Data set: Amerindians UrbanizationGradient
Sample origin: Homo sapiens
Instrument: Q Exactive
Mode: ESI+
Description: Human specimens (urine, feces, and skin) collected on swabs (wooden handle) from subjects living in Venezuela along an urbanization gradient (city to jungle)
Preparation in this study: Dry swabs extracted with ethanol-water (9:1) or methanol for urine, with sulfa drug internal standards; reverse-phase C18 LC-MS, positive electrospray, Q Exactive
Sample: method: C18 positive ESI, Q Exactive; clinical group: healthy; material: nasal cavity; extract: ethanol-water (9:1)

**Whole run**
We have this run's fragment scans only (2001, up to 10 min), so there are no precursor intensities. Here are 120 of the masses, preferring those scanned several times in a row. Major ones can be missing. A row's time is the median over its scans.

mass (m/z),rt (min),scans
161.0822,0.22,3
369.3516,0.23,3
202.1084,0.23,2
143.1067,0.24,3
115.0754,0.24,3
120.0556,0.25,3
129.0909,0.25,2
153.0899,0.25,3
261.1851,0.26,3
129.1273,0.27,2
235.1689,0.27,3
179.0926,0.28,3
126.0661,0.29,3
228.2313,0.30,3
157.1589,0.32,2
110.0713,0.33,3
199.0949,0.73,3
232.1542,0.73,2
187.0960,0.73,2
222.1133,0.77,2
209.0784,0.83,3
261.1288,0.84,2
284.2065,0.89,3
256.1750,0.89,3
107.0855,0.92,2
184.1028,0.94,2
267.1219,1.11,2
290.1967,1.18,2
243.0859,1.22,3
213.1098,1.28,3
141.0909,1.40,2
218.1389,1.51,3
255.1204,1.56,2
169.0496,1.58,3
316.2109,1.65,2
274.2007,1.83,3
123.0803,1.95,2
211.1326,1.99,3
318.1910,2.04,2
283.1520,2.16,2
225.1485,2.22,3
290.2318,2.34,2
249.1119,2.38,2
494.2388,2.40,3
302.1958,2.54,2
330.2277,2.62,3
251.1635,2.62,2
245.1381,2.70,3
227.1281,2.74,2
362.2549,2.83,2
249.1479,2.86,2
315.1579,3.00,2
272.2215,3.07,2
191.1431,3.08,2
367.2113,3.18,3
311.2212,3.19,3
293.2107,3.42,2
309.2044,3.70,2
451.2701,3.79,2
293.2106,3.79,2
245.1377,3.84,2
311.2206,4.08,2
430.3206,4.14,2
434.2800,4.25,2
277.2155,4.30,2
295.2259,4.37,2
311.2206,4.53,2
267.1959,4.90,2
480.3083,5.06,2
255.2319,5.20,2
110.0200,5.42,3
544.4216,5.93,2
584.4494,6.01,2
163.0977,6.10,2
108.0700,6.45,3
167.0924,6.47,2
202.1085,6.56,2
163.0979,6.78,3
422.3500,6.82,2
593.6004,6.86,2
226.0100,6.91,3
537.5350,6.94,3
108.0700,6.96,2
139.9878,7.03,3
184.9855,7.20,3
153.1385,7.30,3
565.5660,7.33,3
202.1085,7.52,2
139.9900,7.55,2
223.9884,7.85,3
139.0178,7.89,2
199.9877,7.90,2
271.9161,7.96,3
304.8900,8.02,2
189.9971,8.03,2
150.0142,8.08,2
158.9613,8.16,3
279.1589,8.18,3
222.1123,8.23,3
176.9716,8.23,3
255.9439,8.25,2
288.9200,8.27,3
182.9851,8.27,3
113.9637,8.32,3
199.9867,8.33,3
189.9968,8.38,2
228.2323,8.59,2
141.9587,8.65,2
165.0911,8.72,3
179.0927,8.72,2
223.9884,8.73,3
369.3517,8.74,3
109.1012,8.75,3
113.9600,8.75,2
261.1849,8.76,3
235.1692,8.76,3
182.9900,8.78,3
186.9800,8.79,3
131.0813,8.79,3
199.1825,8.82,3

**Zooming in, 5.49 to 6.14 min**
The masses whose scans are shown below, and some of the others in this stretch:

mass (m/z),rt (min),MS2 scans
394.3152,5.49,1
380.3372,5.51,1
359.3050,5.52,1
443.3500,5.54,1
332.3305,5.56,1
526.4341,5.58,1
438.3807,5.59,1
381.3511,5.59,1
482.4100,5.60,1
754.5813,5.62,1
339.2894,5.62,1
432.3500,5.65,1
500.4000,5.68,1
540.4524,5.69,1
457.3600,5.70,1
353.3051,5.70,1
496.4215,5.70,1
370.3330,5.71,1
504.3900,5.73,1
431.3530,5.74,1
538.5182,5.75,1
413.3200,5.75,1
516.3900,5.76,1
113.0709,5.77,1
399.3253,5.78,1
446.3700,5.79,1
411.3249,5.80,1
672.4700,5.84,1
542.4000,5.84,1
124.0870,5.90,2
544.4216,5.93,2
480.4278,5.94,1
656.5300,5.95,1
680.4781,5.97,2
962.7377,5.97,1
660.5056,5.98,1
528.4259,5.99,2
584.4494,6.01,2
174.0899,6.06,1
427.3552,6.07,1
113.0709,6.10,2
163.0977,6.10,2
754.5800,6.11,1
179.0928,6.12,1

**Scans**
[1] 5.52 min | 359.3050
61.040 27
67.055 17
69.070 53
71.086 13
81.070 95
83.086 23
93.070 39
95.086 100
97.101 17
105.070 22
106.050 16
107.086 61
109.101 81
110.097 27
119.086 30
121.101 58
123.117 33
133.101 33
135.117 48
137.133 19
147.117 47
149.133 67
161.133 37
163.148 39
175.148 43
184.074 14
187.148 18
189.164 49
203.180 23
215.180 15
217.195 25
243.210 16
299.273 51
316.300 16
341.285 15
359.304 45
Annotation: Neutral losses: HNCO to 316.300. Tentative formulas, best first: C23H39N2O+, score 0.64. If right, neutral C23H38N2O, [M+H]+. Assuming C23H39N2O+: peaks explained: 316.300 C22H38N+, 299.273 C22H35+, 243.210 C18H27+, 217.195 C16H25+, 215.180 C16H23+, 203.180 C15H23+, 189.164 C14H21+, 187.148 C14H19+, 175.148 C13H19+, 163.148 C12H19+, 161.133 C12H17+, 149.133 C11H17+, 147.117 C11H15+, 137.133 C10H17+, 135.117 C10H15+, 123.117 C9H15+, 119.086 C9H11+, 110.097 C7H12N+, 109.101 C8H13+, 107.086 C8H11+, 105.070 C8H9+, 97.101 C7H13+, 95.086 C7H11+, 93.070 C7H9+, 83.086 C6H11+, 81.070 C6H9+, 71.086 C5H11+, 69.070 C5H9+, 67.055 C5H7+. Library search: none.

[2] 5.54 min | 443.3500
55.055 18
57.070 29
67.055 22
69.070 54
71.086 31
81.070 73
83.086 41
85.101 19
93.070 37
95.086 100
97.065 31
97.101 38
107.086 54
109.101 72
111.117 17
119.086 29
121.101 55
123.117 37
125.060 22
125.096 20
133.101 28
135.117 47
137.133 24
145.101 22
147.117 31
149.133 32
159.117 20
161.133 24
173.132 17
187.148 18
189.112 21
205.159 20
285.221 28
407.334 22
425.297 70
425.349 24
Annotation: Ion C29H47O3+, likely [M+H]+ of C29H46O3; structure open.
Assigned peaks: 285.221 C20H29O+; 205.159 C14H21O+; 187.148 C14H19+; 173.132 C13H17+; 161.133 C12H17+; 159.117 C12H15+; 149.133 C11H17+; 147.117 C11H15+; 145.101 C11H13+; 137.133 C10H17+; 135.117 C10H15+; 125.060 C7H9O2+; 123.117 C9H15+; 119.086 C9H11+; 111.117 C8H15+; 109.101 C8H13+; 107.086 C8H11+; 97.101 C7H13+; 97.065 C6H9O+; 95.086 C7H11+; 93.070 C7H9+; 85.101 C6H13+; 83.086 C6H11+; 81.070 C6H9+; 71.086 C5H11+; 69.070 C5H9+; 67.055 C5H7+; 57.070 C4H9+; 55.055 C4H7+

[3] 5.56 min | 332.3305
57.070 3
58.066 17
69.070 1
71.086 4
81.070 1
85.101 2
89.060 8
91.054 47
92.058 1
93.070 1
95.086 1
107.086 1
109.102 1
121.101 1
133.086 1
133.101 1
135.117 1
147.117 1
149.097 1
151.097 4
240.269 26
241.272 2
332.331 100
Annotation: Benzyl-dimethyl-tetradecylammonium, CCCCCCCCCCCCCC[N+](C)(C)Cc1ccccc1 or a close isomer (C23H42N, [M]+).
Assigned peaks: 332.331 C23H42N+ (precursor); 240.269 C16H34N+ (loss of C7H8); 91.054 C7H7+; 85.101 C6H13+; 71.086 C5H11+; 58.066 C3H8N+; 57.070 C4H9+

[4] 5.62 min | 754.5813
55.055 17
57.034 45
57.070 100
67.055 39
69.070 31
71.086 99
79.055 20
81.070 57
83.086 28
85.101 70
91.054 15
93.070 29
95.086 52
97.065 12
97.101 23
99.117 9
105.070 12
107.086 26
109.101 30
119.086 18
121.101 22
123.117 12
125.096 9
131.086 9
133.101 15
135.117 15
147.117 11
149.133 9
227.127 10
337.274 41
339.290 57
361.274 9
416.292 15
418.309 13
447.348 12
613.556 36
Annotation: Tentative formulas, best first: C43H80NO9+, score 0.81. If right, neutral C43H79NO9, [M+H]+. Assuming C43H80NO9+: peaks explained: 613.556 C41H73O3+, 447.348 C28H47O4+, 361.274 C23H37O3+, 339.290 C21H39O3+, 337.274 C21H37O3+, 227.127 C12H19O4+, 149.133 C11H17+, 147.117 C11H15+, 135.117 C10H15+, 131.086 C10H11+, 123.117 C9H15+, 119.086 C9H11+, 109.101 C8H13+, 107.086 C8H11+, 105.070 C8H9+, 99.117 C7H15+, 97.101 C7H13+, 97.065 C6H9O+, 95.086 C7H11+, 93.070 C7H9+, 91.054 C7H7+, 85.101 C6H13+, 83.086 C6H11+, 81.070 C6H9+, 79.055 C6H7+, 71.086 C5H11+, 69.070 C5H9+, 67.055 C5H7+, 57.070 C4H9+, 57.034 C3H5O+, 55.055 C4H7+. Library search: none.

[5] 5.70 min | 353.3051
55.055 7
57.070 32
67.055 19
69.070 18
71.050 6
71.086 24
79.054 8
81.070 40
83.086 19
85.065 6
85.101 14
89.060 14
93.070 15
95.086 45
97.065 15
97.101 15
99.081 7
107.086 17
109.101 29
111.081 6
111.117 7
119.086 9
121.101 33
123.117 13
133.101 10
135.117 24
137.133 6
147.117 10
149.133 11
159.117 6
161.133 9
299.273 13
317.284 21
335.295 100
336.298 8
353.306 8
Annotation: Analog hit: 8-hydroxy-8-(3-octyloxiran-2-yl)octanoic acid | CCCCCCCCC1OC1C(O)CCCCCCC(=O)O | [M+H-H2O]+ | delta +56.0626 | +C4H8. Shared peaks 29, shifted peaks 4. Ion formula C22H41O3+. Probably C4H8 more (longer chain); the site is not known. The link is tentative.
Assigned peaks: 353.306 C22H41O3+ (precursor); 335.295 C22H39O2+ (loss of H2O); 317.284 C22H37O+ (loss of 2 H2O); 299.273 C22H35+ (loss of 3 H2O); 161.133 C12H17+; 159.117 C12H15+; 149.133 C11H17+; 147.117 C11H15+; 137.133 C10H17+; 135.117 C10H15+; 123.117 C9H15+; 119.086 C9H11+; 111.117 C8H15+; 111.081 C7H11O+; 109.101 C8H13+; 107.086 C8H11+; 97.101 C7H13+; 97.065 C6H9O+; 95.086 C7H11+; 93.070 C7H9+; 85.101 C6H13+; 85.065 C5H9O+; 83.086 C6H11+; 81.070 C6H9+; 79.054 C6H7+; 71.086 C5H11+; 69.070 C5H9+; 67.055 C5H7+; 57.070 C4H9+; 55.055 C4H7+

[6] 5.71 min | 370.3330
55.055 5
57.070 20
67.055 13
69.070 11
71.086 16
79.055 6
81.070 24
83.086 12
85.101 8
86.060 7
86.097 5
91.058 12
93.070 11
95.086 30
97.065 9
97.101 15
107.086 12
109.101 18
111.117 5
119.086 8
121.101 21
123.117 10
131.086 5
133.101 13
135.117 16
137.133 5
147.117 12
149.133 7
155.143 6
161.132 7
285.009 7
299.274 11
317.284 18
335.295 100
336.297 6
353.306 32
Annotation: Ion C22H44NO3+, likely [M+NH4]+ of C22H40O3; structure open.
Assigned peaks: 353.306 C22H41O3+ (loss of NH3); 335.295 C22H39O2+ (loss of H2O + NH3); 317.284 C22H37O+ (loss of 2 H2O + NH3); 299.274 C22H35+; 161.132 C12H17+; 155.143 C10H19O+; 149.133 C11H17+; 147.117 C11H15+; 137.133 C10H17+; 135.117 C10H15+; 131.086 C10H11+; 123.117 C9H15+; 119.086 C9H11+; 111.117 C8H15+; 109.101 C8H13+; 107.086 C8H11+; 97.101 C7H13+; 97.065 C6H9O+; 95.086 C7H11+; 93.070 C7H9+; 85.101 C6H13+; 83.086 C6H11+; 81.070 C6H9+; 79.055 C6H7+; 71.086 C5H11+; 69.070 C5H9+; 67.055 C5H7+; 57.070 C4H9+; 55.055 C4H7+

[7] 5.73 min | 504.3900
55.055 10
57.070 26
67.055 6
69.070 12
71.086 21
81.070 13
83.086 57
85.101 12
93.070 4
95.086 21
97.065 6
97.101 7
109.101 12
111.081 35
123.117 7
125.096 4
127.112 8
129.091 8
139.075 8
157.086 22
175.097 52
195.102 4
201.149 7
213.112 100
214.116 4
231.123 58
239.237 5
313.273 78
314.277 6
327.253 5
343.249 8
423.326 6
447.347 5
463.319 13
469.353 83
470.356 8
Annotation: Ion C27H54NO7+, likely [M+NH4]+ of C27H50O7; structure open.
Assigned peaks: 469.353 C27H49O6+ (loss of H2O + NH3); 343.249 C19H35O5+; 327.253 C19H35O4+; 313.273 C19H37O3+; 239.237 C16H31O+; 231.123 C11H19O5+; 213.112 C11H17O4+; 201.149 C11H21O3+; 195.102 C11H15O3+; 175.097 C8H15O4+; 157.086 C8H13O3+; 139.075 C8H11O2+; 129.091 C7H13O2+; 127.112 C8H15O+; 123.117 C9H15+; 111.081 C7H11O+; 109.101 C8H13+; 97.101 C7H13+; 97.065 C6H9O+; 95.086 C7H11+; 85.101 C6H13+; 83.086 C6H11+; 81.070 C6H9+; 71.086 C5H11+; 69.070 C5H9+; 67.055 C5H7+; 57.070 C4H9+; 55.055 C4H7+

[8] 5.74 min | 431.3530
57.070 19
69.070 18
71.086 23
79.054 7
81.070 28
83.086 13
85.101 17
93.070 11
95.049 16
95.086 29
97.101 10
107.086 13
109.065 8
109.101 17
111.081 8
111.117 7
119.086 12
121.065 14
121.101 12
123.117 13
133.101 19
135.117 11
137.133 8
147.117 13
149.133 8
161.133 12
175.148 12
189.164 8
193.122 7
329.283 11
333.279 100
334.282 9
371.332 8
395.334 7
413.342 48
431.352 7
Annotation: Ion formula probably C28H47O3+.
Assigned peaks: 431.352 C28H47O3+ (precursor); 413.342 C28H45O2+ (loss of H2O); 371.332 C26H43O+ (loss of C2H4O2); 333.279 C22H37O2+ (loss of C6H10O); 329.283 C23H37O+; 193.122 C12H17O2+; 189.164 C14H21+; 175.148 C13H19+; 161.133 C12H17+; 149.133 C11H17+; 147.117 C11H15+; 137.133 C10H17+; 135.117 C10H15+; 123.117 C9H15+; 121.065 C8H9O+; 119.086 C9H11+; 111.117 C8H15+; 111.081 C7H11O+; 109.101 C8H13+; 109.065 C7H9O+; 107.086 C8H11+; 97.101 C7H13+; 95.086 C7H11+; 95.049 C6H7O+; 93.070 C7H9+; 85.101 C6H13+; 83.086 C6H11+; 81.070 C6H9+; 79.054 C6H7+; 71.086 C5H11+; 69.070 C5H9+; 57.070 C4H9+

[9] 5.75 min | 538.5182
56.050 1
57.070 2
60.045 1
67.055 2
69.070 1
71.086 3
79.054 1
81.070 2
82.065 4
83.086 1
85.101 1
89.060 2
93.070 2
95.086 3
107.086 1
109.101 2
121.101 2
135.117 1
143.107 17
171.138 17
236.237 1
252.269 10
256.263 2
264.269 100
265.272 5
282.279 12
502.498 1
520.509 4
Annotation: Lipid: Cer 18:1;O2/16:0 (C34H67NO3, [M+H]+). Double-bond positions are not determined.
Assigned peaks: 282.279 C18H36NO+; 264.269 C18H34N+; 252.269 C17H34N+; 171.138 C10H19O2+; 143.107 C8H15O2+; 82.065 C5H8N+

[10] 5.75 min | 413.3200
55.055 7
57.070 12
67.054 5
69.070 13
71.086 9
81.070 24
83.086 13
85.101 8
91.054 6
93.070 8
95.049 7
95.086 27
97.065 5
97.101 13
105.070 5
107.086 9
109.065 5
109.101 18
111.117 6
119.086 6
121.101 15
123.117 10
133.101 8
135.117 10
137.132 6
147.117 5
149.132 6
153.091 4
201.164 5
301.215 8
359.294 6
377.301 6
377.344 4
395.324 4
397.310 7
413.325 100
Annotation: Tentative formulas, best first: C31H41+, score 0.68. Assuming C31H41+: fragments: 201.164 C15H21+, 149.132 C11H17+, 147.117 C11H15+, 137.132 C10H17+, 135.117 C10H15+, 123.117 C9H15+, 119.086 C9H11+, 111.117 C8H15+, 109.101 C8H13+, 107.086 C8H11+, 105.070 C8H9+, 97.101 C7H13+, 95.086 C7H11+, 93.070 C7H9+, 91.054 C7H7+, 85.101 C6H13+, 83.086 C6H11+, 81.070 C6H9+, 71.086 C5H11+, 69.070 C5H9+, 67.054 C5H7+, 57.070 C4H9+, 55.055 C4H7+. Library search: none.

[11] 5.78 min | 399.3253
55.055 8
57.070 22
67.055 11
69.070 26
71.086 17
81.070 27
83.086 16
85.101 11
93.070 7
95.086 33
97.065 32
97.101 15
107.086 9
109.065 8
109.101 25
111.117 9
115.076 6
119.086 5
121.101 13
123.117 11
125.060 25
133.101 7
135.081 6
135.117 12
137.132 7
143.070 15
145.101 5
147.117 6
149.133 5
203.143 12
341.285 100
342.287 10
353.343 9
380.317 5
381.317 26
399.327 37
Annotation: The ion is C27H43O2+.
Assigned peaks: 399.327 C27H43O2+ (precursor); 381.317 C27H41O+ (loss of H2O); 341.285 C24H37O+ (loss of C3H6O); 203.143 C14H19O+; 149.133 C11H17+; 147.117 C11H15+; 145.101 C11H13+; 137.132 C10H17+; 135.117 C10H15+; 135.081 C9H11O+; 125.060 C7H9O2+; 123.117 C9H15+; 119.086 C9H11+; 115.076 C6H11O2+; 111.117 C8H15+; 109.101 C8H13+; 109.065 C7H9O+; 107.086 C8H11+; 97.101 C7H13+; 97.065 C6H9O+; 95.086 C7H11+; 93.070 C7H9+; 85.101 C6H13+; 83.086 C6H11+; 81.070 C6H9+; 71.086 C5H11+; 69.070 C5H9+; 67.055 C5H7+; 57.070 C4H9+; 55.055 C4H7+

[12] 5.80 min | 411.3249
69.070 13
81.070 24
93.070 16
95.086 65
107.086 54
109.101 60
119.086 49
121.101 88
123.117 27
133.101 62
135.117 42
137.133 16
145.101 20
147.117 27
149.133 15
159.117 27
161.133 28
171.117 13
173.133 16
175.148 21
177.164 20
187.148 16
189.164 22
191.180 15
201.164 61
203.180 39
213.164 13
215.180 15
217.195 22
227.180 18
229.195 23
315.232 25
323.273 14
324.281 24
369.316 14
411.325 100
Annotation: The ion is C28H43O2+.
Assigned peaks: 411.325 C28H43O2+ (precursor); 369.316 C26H41O+ (loss of C2H2O); 324.281 C24H36+•; 323.273 C24H35+ (loss of C4H8O2); 315.232 C21H31O2+ (loss of C7H12); 229.195 C17H25+; 227.180 C17H23+; 217.195 C16H25+; 215.180 C16H23+; 213.164 C16H21+; 203.180 C15H23+; 201.164 C15H21+; 191.180 C14H23+; 189.164 C14H21+; 187.148 C14H19+; 177.164 C13H21+; 175.148 C13H19+; 173.133 C13H17+; 171.117 C13H15+; 161.133 C12H17+; 159.117 C12H15+; 149.133 C11H17+; 147.117 C11H15+; 145.101 C11H13+; 137.133 C10H17+; 135.117 C10H15+; 123.117 C9H15+; 119.086 C9H11+; 109.101 C8H13+; 107.086 C8H11+; 95.086 C7H11+; 93.070 C7H9+; 81.070 C6H9+; 69.070 C5H9+

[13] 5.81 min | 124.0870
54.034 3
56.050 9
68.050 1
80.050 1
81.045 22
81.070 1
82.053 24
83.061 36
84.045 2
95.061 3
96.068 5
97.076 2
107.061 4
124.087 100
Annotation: The ion is C6H10N3+.
Assigned peaks: 124.087 C6H10N3+ (precursor); 107.061 C6H7N2+ (loss of NH3); 97.076 C5H9N2+ (loss of HCN); 95.061 C5H7N2+ (loss of CH3N); 83.061 C4H7N2+ (loss of C2H3N); 81.045 C4H5N2+ (loss of C2H5N); 56.050 C3H6N+ (loss of C3H4N2); 54.034 C3H4N+ (loss of C3H6N2)

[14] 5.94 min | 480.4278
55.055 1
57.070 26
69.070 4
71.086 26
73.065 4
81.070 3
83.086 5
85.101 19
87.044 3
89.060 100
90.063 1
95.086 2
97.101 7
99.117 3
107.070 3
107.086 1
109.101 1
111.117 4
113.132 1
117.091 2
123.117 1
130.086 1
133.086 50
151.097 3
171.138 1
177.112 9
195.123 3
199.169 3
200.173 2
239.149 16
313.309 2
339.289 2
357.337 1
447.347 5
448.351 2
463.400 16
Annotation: Ion C26H58NO6+, likely [M+NH4]+ of C26H54O6; structure open. Class: Organooxygen compounds.
Assigned peaks: 463.400 C26H55O6+ (loss of NH3); 239.149 C10H23O6+; 111.117 C8H15+; 97.101 C7H13+; 85.101 C6H13+; 83.086 C6H11+; 73.065 C4H9O+; 71.086 C5H11+; 57.070 C4H9+
Possible structures for C26H54O6 [M+NH4]+ (probability): 2-[2-[2-[2-(2-hexadecoxyethoxy)ethoxy]ethoxy]ethoxy]ethanol, CCCCCCCCCCCCCCCCOCCOCCOCCOCCOCCO (0.48); not listed (0.52)

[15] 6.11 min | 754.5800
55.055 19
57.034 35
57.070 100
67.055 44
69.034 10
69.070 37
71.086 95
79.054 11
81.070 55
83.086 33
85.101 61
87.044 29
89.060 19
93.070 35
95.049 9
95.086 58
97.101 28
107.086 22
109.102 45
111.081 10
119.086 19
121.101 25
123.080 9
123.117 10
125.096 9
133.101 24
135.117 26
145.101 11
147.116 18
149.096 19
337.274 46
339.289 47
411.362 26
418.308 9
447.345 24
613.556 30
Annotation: Ion formula probably C43H81NO7P+.
Assigned peaks: 613.556 C41H73O3+; 418.308 C22H45NO4P+; 411.362 C29H47O+; 339.289 C21H39O3+; 337.274 C21H37O3+; 149.096 C10H13O+; 147.116 C11H15+; 145.101 C11H13+; 135.117 C10H15+; 123.117 C9H15+; 119.086 C9H11+; 111.081 C7H11O+; 109.102 C8H13+; 107.086 C8H11+; 97.101 C7H13+; 95.086 C7H11+; 95.049 C6H7O+; 93.070 C7H9+; 87.044 C4H7O2+; 85.101 C6H13+; 83.086 C6H11+; 81.070 C6H9+; 79.054 C6H7+; 71.086 C5H11+; 69.070 C5H9+; 69.034 C4H5O+; 67.055 C5H7+; 57.070 C4H9+; 57.034 C3H5O+; 55.055 C4H7+

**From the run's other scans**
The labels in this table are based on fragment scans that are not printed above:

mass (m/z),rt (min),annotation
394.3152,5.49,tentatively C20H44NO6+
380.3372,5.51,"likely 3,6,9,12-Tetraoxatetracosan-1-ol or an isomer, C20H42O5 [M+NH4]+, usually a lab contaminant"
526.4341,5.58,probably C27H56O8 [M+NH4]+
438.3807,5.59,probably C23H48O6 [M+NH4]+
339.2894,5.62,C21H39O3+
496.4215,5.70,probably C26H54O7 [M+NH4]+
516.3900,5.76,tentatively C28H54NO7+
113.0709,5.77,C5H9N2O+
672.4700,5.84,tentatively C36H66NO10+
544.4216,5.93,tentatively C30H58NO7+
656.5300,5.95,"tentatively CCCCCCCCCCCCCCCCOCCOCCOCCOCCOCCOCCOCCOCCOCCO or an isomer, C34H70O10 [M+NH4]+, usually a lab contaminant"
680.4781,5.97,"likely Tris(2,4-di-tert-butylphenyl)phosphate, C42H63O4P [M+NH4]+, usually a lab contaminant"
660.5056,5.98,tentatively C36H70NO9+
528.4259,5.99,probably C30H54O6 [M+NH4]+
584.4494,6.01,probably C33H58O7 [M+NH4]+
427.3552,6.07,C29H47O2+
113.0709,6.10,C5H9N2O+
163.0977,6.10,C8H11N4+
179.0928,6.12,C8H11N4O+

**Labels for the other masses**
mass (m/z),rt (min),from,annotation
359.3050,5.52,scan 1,unlabelled
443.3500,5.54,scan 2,probably C29H46O3 [M+H]+
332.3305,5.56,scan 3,"Benzyl-dimethyl-tetradecylammonium or an isomer, C23H42N [M]+, usually a lab contaminant"
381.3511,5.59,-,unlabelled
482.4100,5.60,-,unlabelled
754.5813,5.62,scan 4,unlabelled
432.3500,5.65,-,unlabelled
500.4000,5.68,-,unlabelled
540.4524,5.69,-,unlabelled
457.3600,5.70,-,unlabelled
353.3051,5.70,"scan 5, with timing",probably [M+H]+ of the molecule that gives 370.3330 (C22H40O3)
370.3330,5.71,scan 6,probably C22H40O3 [M+NH4]+
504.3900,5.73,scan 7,probably C27H50O7 [M+NH4]+
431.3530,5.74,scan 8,tentatively C28H47O3+
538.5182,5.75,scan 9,"Cer 18:1;O2/16:0, C34H67NO3 [M+H]+"
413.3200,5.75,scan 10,unlabelled
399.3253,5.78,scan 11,C27H43O2+
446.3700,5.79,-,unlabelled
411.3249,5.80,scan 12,C28H43O2+
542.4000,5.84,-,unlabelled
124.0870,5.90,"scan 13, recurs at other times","C6H10N3+ (perhaps background, or a peak's tail)"
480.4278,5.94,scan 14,probably C26H54O6 [M+NH4]+
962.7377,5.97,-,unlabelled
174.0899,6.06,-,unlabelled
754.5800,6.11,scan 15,tentatively C43H81NO7P+

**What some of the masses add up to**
- At 5.71 min, 2 masses probably come from one molecule, C22H40O3: 370.3330 [M+NH4]+ and 353.3051 [M+H]+.